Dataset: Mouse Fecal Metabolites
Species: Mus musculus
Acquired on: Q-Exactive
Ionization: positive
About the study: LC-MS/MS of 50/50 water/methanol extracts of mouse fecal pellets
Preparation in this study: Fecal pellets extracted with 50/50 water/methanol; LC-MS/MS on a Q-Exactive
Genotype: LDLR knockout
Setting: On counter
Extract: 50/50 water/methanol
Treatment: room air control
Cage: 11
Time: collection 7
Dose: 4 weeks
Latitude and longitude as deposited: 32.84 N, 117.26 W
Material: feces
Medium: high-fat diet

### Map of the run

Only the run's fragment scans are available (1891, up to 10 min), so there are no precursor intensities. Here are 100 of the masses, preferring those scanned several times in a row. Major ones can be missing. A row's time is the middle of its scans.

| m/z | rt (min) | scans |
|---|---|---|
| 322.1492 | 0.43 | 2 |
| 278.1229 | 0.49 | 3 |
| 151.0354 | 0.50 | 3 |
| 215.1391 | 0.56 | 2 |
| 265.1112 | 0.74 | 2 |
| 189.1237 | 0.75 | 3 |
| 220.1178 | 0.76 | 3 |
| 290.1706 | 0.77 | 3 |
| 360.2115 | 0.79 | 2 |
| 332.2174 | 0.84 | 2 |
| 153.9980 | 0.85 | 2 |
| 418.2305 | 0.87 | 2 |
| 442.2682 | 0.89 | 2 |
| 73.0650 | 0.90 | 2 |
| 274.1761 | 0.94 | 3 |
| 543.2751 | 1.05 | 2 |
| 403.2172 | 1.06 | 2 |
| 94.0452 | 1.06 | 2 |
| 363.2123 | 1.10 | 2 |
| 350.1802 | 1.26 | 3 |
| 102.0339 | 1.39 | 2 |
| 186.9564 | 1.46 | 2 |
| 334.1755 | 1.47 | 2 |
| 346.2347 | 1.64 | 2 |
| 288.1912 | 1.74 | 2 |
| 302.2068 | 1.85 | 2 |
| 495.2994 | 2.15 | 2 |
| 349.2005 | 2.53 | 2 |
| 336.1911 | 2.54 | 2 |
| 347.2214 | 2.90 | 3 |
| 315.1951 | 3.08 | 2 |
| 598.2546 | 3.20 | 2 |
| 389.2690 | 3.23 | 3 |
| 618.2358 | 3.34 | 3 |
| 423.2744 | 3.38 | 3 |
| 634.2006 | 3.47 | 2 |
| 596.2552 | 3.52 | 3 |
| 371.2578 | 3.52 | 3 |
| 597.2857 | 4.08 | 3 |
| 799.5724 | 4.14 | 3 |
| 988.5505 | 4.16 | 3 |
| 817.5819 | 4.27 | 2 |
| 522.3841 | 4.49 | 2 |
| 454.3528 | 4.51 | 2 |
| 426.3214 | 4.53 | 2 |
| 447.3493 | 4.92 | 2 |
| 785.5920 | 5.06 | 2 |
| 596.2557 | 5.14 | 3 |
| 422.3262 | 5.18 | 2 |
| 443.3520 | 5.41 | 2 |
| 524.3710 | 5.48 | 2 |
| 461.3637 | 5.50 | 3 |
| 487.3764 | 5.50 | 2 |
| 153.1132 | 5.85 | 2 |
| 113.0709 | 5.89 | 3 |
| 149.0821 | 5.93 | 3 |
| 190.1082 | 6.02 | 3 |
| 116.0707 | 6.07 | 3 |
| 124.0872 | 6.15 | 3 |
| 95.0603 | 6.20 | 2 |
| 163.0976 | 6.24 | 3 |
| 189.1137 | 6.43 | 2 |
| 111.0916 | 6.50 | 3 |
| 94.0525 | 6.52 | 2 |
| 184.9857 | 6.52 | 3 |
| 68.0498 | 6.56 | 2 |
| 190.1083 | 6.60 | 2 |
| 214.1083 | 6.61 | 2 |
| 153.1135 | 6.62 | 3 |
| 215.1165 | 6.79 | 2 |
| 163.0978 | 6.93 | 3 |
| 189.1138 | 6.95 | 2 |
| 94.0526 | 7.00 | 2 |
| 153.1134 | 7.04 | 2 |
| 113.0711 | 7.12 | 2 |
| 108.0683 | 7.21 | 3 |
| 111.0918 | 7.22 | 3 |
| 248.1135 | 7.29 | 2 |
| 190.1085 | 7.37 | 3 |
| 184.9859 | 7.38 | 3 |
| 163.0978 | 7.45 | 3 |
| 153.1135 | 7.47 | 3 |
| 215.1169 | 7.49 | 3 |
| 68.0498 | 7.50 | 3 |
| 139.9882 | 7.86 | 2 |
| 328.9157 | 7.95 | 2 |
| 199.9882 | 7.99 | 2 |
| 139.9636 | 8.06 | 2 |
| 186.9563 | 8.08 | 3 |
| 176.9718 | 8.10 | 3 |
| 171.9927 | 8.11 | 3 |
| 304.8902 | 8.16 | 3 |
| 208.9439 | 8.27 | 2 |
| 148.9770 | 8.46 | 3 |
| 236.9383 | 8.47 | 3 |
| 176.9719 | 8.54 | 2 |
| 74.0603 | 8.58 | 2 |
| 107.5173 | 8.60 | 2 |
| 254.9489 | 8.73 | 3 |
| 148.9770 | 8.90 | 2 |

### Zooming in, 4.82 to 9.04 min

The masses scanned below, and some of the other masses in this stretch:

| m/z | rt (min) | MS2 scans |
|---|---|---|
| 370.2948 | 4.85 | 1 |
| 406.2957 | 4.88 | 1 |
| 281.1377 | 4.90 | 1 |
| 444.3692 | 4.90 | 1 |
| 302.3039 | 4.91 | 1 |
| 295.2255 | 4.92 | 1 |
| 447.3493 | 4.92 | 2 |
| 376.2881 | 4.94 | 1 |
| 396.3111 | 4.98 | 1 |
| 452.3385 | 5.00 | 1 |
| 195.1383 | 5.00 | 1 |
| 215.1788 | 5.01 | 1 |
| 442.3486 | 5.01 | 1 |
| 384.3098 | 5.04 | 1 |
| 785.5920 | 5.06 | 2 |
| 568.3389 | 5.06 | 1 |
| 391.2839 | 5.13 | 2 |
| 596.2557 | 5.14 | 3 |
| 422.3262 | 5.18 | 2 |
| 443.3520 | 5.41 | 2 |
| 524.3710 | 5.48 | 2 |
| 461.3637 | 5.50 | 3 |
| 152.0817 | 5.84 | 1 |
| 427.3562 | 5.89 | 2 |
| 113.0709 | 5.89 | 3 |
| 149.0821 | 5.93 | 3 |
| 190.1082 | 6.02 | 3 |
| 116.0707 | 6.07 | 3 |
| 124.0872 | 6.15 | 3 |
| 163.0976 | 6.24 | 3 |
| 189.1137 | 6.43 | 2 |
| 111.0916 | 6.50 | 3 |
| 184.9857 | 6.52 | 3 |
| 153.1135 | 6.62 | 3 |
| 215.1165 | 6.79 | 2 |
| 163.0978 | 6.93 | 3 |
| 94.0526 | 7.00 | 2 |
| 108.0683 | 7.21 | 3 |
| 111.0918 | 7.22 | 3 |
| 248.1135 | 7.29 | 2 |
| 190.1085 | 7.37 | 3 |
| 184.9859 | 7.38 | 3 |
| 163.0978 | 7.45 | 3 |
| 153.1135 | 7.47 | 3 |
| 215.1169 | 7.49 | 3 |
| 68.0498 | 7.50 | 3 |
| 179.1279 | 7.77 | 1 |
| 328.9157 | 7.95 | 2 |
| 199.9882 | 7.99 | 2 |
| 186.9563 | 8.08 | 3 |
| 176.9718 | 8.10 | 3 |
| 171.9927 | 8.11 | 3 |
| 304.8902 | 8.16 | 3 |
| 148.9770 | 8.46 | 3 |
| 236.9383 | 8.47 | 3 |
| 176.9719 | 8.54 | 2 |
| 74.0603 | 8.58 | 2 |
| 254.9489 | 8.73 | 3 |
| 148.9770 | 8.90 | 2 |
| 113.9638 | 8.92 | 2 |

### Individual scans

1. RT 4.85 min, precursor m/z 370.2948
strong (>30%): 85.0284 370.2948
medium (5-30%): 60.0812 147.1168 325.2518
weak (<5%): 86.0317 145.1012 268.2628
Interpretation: Lipid: CAR 14:1 (C21H39NO4, [M+H]+). The chain is known only by its carbons and double bonds.
Peak assignments: 370.2948 precursor; 268.2628 C17H34NO+ (C4H6O3 lost); 147.1168 C11H15+; 145.1012 C11H13+; 85.0284 C4H5O2+; 60.0812 C3H10N+

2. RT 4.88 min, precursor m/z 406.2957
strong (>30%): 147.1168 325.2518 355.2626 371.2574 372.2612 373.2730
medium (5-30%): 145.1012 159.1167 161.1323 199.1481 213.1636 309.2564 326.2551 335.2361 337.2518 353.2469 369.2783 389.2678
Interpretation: The ion is C24H40NO4+. Estimated probability 1.00.
Peak assignments: 389.2678 C24H37O4+ (NH3 lost); 371.2574 C24H35O3+ (H2O + NH3 lost); 353.2469 C24H33O2+ (2 H2O + NH3 lost); 335.2361 C24H31O+; 325.2518 C23H33O+; 309.2564 C23H33+; 213.1636 C16H21+ (C8H19NO4 lost); 199.1481 C15H19+; 161.1323 C12H17+; 159.1167 C12H15+; 147.1168 C11H15+; 145.1012 C11H13+

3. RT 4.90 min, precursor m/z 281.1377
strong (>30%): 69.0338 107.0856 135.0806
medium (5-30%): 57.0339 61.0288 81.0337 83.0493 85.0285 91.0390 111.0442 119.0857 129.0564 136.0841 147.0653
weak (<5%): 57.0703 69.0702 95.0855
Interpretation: The ion is C15H21O5+. Estimated probability 1.00.
Possible structures for C15H22O6 [M+H-H2O]+ (probability): Cc1ccc(C2OC(CO)C(O)C(C(O)CO)O2)cc1C, p=0.27; Cc1ccc(C2OCC(O)C(C(O)C(O)CO)O2)cc1C, p=0.09; Cc1ccc(C2OCC(O)C(C(O)C(O)CO)O2)c(C)c1, p=0.07; none of these, p=0.57
Peak assignments: 147.0653 C6H11O4+ (C9H10O lost); 135.0806 C9H11O+ (C6H10O4 lost); 119.0857 C9H11+ (C6H10O5 lost); 111.0442 C6H7O2+ (C9H14O3 lost); 107.0856 C8H11+ (C7H10O5 lost); 95.0855 C7H11+ (C8H10O5 lost); 91.0390 C3H7O3+ (C12H14O2 lost); 85.0285 C4H5O2+ (C11H16O3 lost); 83.0493 C5H7O+ (C10H14O4 lost); 81.0337 C5H5O+; 69.0702 C5H9+; 69.0338 C4H5O+; 61.0288 C2H5O2+; 57.0703 C4H9+; 57.0339 C3H5O+

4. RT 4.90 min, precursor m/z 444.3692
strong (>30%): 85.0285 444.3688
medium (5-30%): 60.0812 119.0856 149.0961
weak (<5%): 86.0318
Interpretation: Lipid: CAR 18:0;O (C25H49NO5, [M+H]+).
Peak assignments: 444.3688 precursor; 149.0961 C10H13O+; 119.0856 C9H11+; 85.0285 C4H5O2+; 60.0812 C3H10N+

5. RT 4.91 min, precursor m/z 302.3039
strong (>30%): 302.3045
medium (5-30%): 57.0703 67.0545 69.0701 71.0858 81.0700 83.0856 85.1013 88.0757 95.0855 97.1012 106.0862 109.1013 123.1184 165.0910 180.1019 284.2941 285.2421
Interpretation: The ion is C18H40NO2+. A better scan would help confirm this. Estimated probability 0.91.
Peak assignments: 302.3045 precursor; 284.2941 C18H38NO+ (H2O lost); 109.1013 C8H13+; 97.1012 C7H13+; 95.0855 C7H11+; 85.1013 C6H13+; 83.0856 C6H11+; 81.0700 C6H9+; 71.0858 C5H11+; 69.0701 C5H9+; 67.0545 C5H7+; 57.0703 C4H9+

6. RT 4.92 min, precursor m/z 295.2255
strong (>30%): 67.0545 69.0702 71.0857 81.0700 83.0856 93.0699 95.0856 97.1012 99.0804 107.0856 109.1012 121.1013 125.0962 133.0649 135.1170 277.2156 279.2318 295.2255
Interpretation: Likely formula C18H30O3 ([M+H]+, ion C18H31O3+). Estimated probability 0.89.
Peak assignments: 295.2255 precursor; 277.2156 C18H29O2+ (H2O lost); 135.1170 C10H15+ (C8H16O3 lost); 133.0649 C9H9O+; 125.0962 C8H13O+ (C10H18O2 lost); 121.1013 C9H13+ (C9H18O3 lost); 109.1012 C8H13+ (C10H18O3 lost); 107.0856 C8H11+ (C10H20O3 lost); 99.0804 C6H11O+ (C12H20O2 lost); 97.1012 C7H13+ (C11H18O3 lost); 95.0856 C7H11+; 93.0699 C7H9+; 83.0856 C6H11+; 81.0700 C6H9+; 71.0857 C5H11+; 69.0702 C5H9+; 67.0545 C5H7+

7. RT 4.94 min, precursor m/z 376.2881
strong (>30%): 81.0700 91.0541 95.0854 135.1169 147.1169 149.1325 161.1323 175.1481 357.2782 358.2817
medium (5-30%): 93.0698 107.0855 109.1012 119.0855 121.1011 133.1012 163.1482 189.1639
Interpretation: By mass alone: 163.1482 C12H19+, 161.1323 C12H17+, 149.1325 C11H17+, 147.1169 C11H15+, 135.1169 C10H15+, 133.1012 C10H13+, 121.1011 C9H13+, 119.0855 C9H11+, 109.1012 C8H13+, 107.0855 C8H11+, 95.0854 C7H11+, 93.0698 C7H9+, 91.0541 C7H7+, 81.0700 C6H9+. No formula scored well. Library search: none.

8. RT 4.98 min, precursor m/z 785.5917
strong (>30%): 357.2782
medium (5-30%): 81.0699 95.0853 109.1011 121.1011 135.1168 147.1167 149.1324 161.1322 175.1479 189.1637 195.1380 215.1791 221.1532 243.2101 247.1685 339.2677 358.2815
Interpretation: The ion is C48H81O8+. Estimated probability 1.00.
Possible structures for C24H40O4 [2M+H]+ (probability): ChenoDeoxyCholic acid, CC(CCC(=O)O)C1CCC2C3C(O)CC4CC(O)CCC4(C)C3CCC12C, p=0.26; Hyodeoxycholic acid, CC(CCC(=O)O)C1CCC2C3CC(O)C4CC(O)CCC4(C)C3CCC12C, p=0.14; Deoxycholic acid, CC(CCC(=O)O)C1CCC2C3CCC4CC(O)CCC4(C)C3CC(O)C12C, p=0.13; CC(CCC(=O)O)C1CCC2C3CCC4CC(O)CCC4(C)C3C(O)CC12C, p=0.08; 1beta,3alpha-Dihydroxy-5beta-cholan-24-oic Acid, CC(CCC(=O)O)C1CCC2C3CCC4CC(O)CC(O)C4(C)C3CCC12C, p=0.07; none of these, p=0.32
Peak assignments: 357.2782 C24H37O2+; 339.2677 C24H35O+; 247.1685 C16H23O2+; 243.2101 C18H27+; 221.1532 C14H21O2+; 215.1791 C16H23+; 195.1380 C12H19O2+; 189.1637 C14H21+; 175.1479 C13H19+; 161.1322 C12H17+; 149.1324 C11H17+; 147.1167 C11H15+; 135.1168 C10H15+; 121.1011 C9H13+; 109.1011 C8H13+; 95.0853 C7H11+; 81.0699 C6H9+

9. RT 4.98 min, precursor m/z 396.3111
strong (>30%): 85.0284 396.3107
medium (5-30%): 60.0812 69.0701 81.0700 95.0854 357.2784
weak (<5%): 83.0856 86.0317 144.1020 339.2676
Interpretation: The ion is C23H42NO4+. Estimated probability 1.00.
Peak assignments: 396.3107 precursor; 144.1020 C7H14NO2+; 95.0854 C7H11+; 85.0284 C4H5O2+; 83.0856 C6H11+; 81.0700 C6H9+; 69.0701 C5H9+; 60.0812 C3H10N+

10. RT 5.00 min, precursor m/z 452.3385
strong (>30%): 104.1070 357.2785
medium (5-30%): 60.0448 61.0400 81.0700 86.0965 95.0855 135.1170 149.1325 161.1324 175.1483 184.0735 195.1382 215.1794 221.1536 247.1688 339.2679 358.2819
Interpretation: The ion is C26H46NO5+. Estimated probability 0.99.
Peak assignments: 357.2785 C24H37O2+; 339.2679 C24H35O+; 247.1688 C16H23O2+; 221.1536 C14H21O2+; 215.1794 C16H23+; 195.1382 C12H19O2+; 175.1483 C13H19+; 161.1324 C12H17+; 149.1325 C11H17+; 135.1170 C10H15+; 95.0855 C7H11+; 81.0700 C6H9+

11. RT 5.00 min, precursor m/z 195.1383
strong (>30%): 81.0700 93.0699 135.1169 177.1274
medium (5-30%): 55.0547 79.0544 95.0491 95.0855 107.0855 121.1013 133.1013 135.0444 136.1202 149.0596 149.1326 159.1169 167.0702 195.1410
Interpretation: The ion is C12H19O2+. Estimated probability 0.92.
Peak assignments: 177.1274 C12H17O+ (H2O lost); 159.1169 C12H15+ (2 H2O lost); 149.1326 C11H17+ (CH2O2 lost); 135.1169 C10H15+ (C2H4O2 lost); 133.1013 C10H13+ (C2H6O2 lost); 121.1013 C9H13+ (C3H6O2 lost); 107.0855 C8H11+ (C4H8O2 lost); 95.0855 C7H11+ (C5H8O2 lost); 95.0491 C6H7O+ (C6H12O lost); 93.0699 C7H9+ (C5H10O2 lost); 81.0700 C6H9+ (C6H10O2 lost); 79.0544 C6H7+ (C6H12O2 lost); 55.0547 C4H7+ (C8H12O2 lost)

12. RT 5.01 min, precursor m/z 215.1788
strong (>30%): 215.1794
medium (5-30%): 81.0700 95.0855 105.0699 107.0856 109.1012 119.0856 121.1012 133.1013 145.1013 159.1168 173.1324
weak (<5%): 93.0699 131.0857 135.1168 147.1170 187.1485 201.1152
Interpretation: The ion is C16H23+. Estimated probability 1.00.
Peak assignments: 215.1794 precursor; 187.1485 C14H19+ (C2H4 lost); 173.1324 C13H17+ (C3H6 lost); 159.1168 C12H15+ (C4H8 lost); 147.1170 C11H15+ (C5H8 lost); 145.1013 C11H13+ (C5H10 lost); 135.1168 C10H15+ (C6H8 lost); 133.1013 C10H13+ (C6H10 lost); 131.0857 C10H11+ (C6H12 lost); 121.1012 C9H13+ (C7H10 lost); 119.0856 C9H11+ (C7H12 lost); 109.1012 C8H13+ (C8H10 lost); 107.0856 C8H11+ (C8H12 lost); 105.0699 C8H9+ (C8H14 lost); 95.0855 C7H11+ (C9H12 lost); 93.0699 C7H9+ (C9H14 lost); 81.0700 C6H9+ (C10H14 lost)

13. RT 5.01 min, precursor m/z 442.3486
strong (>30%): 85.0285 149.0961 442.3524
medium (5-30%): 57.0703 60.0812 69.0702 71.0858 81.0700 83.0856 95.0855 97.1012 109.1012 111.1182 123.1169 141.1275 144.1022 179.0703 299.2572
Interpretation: Likely formula C25H47NO5 ([M+H]+, ion C25H48NO5+). Estimated probability 0.83.
Peak assignments: 442.3524 precursor; 299.2572 C18H35O3+ (C7H13NO2 lost); 179.0703 C10H11O3+; 149.0961 C10H13O+; 144.1022 C7H14NO2+; 141.1275 C9H17O+; 123.1169 C9H15+; 109.1012 C8H13+; 97.1012 C7H13+; 95.0855 C7H11+; 85.0285 C4H5O2+; 83.0856 C6H11+; 81.0700 C6H9+; 71.0858 C5H11+; 69.0702 C5H9+; 60.0812 C3H10N+; 57.0703 C4H9+

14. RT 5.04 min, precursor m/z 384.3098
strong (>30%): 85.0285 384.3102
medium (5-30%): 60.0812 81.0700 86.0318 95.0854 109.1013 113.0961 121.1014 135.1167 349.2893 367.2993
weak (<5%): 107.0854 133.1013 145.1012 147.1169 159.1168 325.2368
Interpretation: [M+H]+ of CAR 15:1, C22H41NO4 (rule-based lipid annotation).
Peak assignments: 384.3102 precursor; 325.2368 C19H33O4+ (C3H9N lost); 159.1168 C12H15+; 147.1169 C11H15+; 145.1012 C11H13+; 135.1167 C10H15+; 133.1013 C10H13+; 121.1014 C9H13+; 113.0961 C7H13O+; 109.1013 C8H13+; 107.0854 C8H11+; 95.0854 C7H11+; 85.0285 C4H5O2+; 81.0700 C6H9+; 60.0812 C3H10N+

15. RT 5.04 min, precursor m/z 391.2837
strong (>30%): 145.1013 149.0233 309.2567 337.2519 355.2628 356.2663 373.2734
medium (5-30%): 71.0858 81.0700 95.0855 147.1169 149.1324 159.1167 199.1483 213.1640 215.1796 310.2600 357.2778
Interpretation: [M+H]+, C24H38O4, CC(CCC(=O)O)C1CCC2C3CCC4CC(O)CCC4(C)C3CC(=O)C12C, 12-Ketolithocholic acid [level 2].
Peak assignments: 373.2734 C24H37O3+ (H2O lost); 355.2628 C24H35O2+ (2 H2O lost); 337.2519 C24H33O+ (3 H2O lost); 309.2567 C23H33+; 215.1796 C16H23+ (C8H16O4 lost); 213.1640 C16H21+ (C8H18O4 lost); 199.1483 C15H19+ (C9H20O4 lost); 159.1167 C12H15+; 149.1324 C11H17+; 147.1169 C11H15+; 145.1013 C11H13+; 95.0855 C7H11+; 81.0700 C6H9+

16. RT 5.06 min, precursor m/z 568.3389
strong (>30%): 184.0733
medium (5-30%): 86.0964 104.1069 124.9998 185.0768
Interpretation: lysophosphatidylcholine; LPC 22:6; C30H50NO7P; [M+H]+.
Peak assignments: 184.0733 C5H15NO4P+; 124.9998 C2H6O4P+; 104.1069 C5H14NO+; 86.0964 C5H12N+

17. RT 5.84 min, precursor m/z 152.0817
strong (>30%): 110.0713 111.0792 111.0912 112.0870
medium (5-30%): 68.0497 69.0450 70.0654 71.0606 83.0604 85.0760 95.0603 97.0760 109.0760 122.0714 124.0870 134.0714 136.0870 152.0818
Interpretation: Likely formula C7H9N3O ([M+H]+, ion C7H10N3O+). Estimated probability 0.80.
Peak assignments: 152.0818 precursor; 134.0714 C7H8N3+ (H2O lost); 124.0870 C6H10N3+ (CO lost); 122.0714 C6H8N3+ (CH2O lost); 110.0713 C5H8N3+ (C2H2O lost); 109.0760 C6H9N2+ (HNCO lost); 97.0760 C5H9N2+ (C2HNO lost); 95.0603 C5H7N2+ (C2H3NO lost); 85.0760 C4H9N2+ (C3HNO lost); 83.0604 C4H7N2+ (C3H3NO lost); 71.0606 C3H7N2+ (C4H3NO lost); 70.0654 C4H8N+ (C3H2N2O lost); 69.0450 C3H5N2+ (C4H5NO lost); 68.0497 C4H6N+ (C3H4N2O lost)

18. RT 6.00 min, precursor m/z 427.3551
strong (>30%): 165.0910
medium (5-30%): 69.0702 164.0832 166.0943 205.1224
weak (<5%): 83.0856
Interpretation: Likely formula C29H46O2 ([M+H]+, ion C29H47O2+). Estimated probability 0.84. Likely class: Prenol lipids.
Possible structures for C29H46O2 [M+H]+ (probability): CC(C)=CCCC(C)=CCCC(C)CCCC1(C)CCc2c(C)c(O)c(C)c(C)c2O1, p=0.49; none of these, p=0.51
Peak assignments: 205.1224 C13H17O2+; 165.0910 C10H13O2+; 164.0832 C10H12O2+•; 83.0856 C6H11+; 69.0702 C5H9+

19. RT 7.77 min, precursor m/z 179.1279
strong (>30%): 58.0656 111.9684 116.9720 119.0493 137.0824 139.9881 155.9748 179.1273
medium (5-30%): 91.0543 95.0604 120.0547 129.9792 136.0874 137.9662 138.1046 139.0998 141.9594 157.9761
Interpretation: Tentative composition C9H15N4+.

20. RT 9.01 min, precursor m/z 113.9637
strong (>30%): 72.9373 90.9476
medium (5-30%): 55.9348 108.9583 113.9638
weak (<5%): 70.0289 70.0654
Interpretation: Likely iron adduct ion: FeC2H4NO+. Estimated probability 0.97.

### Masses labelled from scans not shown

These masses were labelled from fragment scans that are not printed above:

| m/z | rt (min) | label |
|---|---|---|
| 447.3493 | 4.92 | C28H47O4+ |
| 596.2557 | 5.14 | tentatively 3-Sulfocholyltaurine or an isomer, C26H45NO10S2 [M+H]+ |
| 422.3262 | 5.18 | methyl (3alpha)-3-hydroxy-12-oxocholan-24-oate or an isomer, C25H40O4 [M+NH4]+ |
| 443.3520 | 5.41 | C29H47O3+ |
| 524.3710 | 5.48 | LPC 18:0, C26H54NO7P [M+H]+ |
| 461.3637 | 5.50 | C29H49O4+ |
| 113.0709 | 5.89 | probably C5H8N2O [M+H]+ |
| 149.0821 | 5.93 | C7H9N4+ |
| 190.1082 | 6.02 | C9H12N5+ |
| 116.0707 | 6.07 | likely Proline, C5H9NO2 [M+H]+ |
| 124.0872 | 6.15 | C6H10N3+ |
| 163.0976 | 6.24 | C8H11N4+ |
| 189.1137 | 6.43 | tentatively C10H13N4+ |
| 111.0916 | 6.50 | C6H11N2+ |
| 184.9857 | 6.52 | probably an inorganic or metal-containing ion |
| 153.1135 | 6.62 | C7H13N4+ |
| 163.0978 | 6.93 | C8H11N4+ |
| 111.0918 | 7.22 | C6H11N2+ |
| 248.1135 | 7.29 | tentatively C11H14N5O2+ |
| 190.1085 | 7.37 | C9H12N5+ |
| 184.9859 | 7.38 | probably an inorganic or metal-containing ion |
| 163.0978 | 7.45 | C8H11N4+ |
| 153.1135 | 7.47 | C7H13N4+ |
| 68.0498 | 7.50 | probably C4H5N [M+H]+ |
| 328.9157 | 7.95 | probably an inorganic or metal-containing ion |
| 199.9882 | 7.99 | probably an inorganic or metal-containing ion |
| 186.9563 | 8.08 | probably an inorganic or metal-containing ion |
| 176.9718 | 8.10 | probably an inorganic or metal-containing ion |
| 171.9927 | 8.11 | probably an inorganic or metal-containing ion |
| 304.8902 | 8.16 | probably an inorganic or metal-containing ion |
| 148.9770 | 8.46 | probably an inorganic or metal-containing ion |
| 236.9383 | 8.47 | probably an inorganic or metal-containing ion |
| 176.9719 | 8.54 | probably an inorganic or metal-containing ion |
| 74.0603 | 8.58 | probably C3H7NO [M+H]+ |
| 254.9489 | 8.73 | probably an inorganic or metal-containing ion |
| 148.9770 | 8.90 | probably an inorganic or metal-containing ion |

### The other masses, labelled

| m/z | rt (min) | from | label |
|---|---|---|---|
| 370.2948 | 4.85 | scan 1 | CAR 14:1, C21H39NO4 [M+H]+ |
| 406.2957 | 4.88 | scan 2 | C24H40NO4+ |
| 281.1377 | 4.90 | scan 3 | C15H21O5+ |
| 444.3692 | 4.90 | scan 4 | CAR 18:0;O, C25H49NO5 [M+H]+ |
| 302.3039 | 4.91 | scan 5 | probably C18H40NO2+ |
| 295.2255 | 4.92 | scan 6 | probably C18H30O3 [M+H]+ |
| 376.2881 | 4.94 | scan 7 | not assigned |
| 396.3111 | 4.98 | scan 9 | C23H42NO4+ |
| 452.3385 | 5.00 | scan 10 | C26H46NO5+ |
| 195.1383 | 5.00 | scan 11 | C12H19O2+ |
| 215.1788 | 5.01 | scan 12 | C16H23+ |
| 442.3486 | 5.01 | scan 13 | probably C25H47NO5 [M+H]+ |
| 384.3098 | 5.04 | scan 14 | CAR 15:1, C22H41NO4 [M+H]+ |
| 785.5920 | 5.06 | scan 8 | C48H81O8+ |
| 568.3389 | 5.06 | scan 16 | LPC 22:6, C30H50NO7P [M+H]+ |
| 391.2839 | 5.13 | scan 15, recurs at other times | putatively 12-Ketolithocholic acid, C24H38O4 [M+H]+ (perhaps background, or a peak's tail) |
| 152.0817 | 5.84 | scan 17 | probably C7H9N3O [M+H]+ |
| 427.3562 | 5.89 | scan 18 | probably C29H46O2 [M+H]+ |
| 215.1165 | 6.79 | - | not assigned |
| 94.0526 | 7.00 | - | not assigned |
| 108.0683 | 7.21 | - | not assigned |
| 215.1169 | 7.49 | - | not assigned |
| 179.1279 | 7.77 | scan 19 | tentatively C9H15N4+ |
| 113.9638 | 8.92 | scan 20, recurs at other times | probably an iron adduct ion (perhaps background, or a peak's tail) |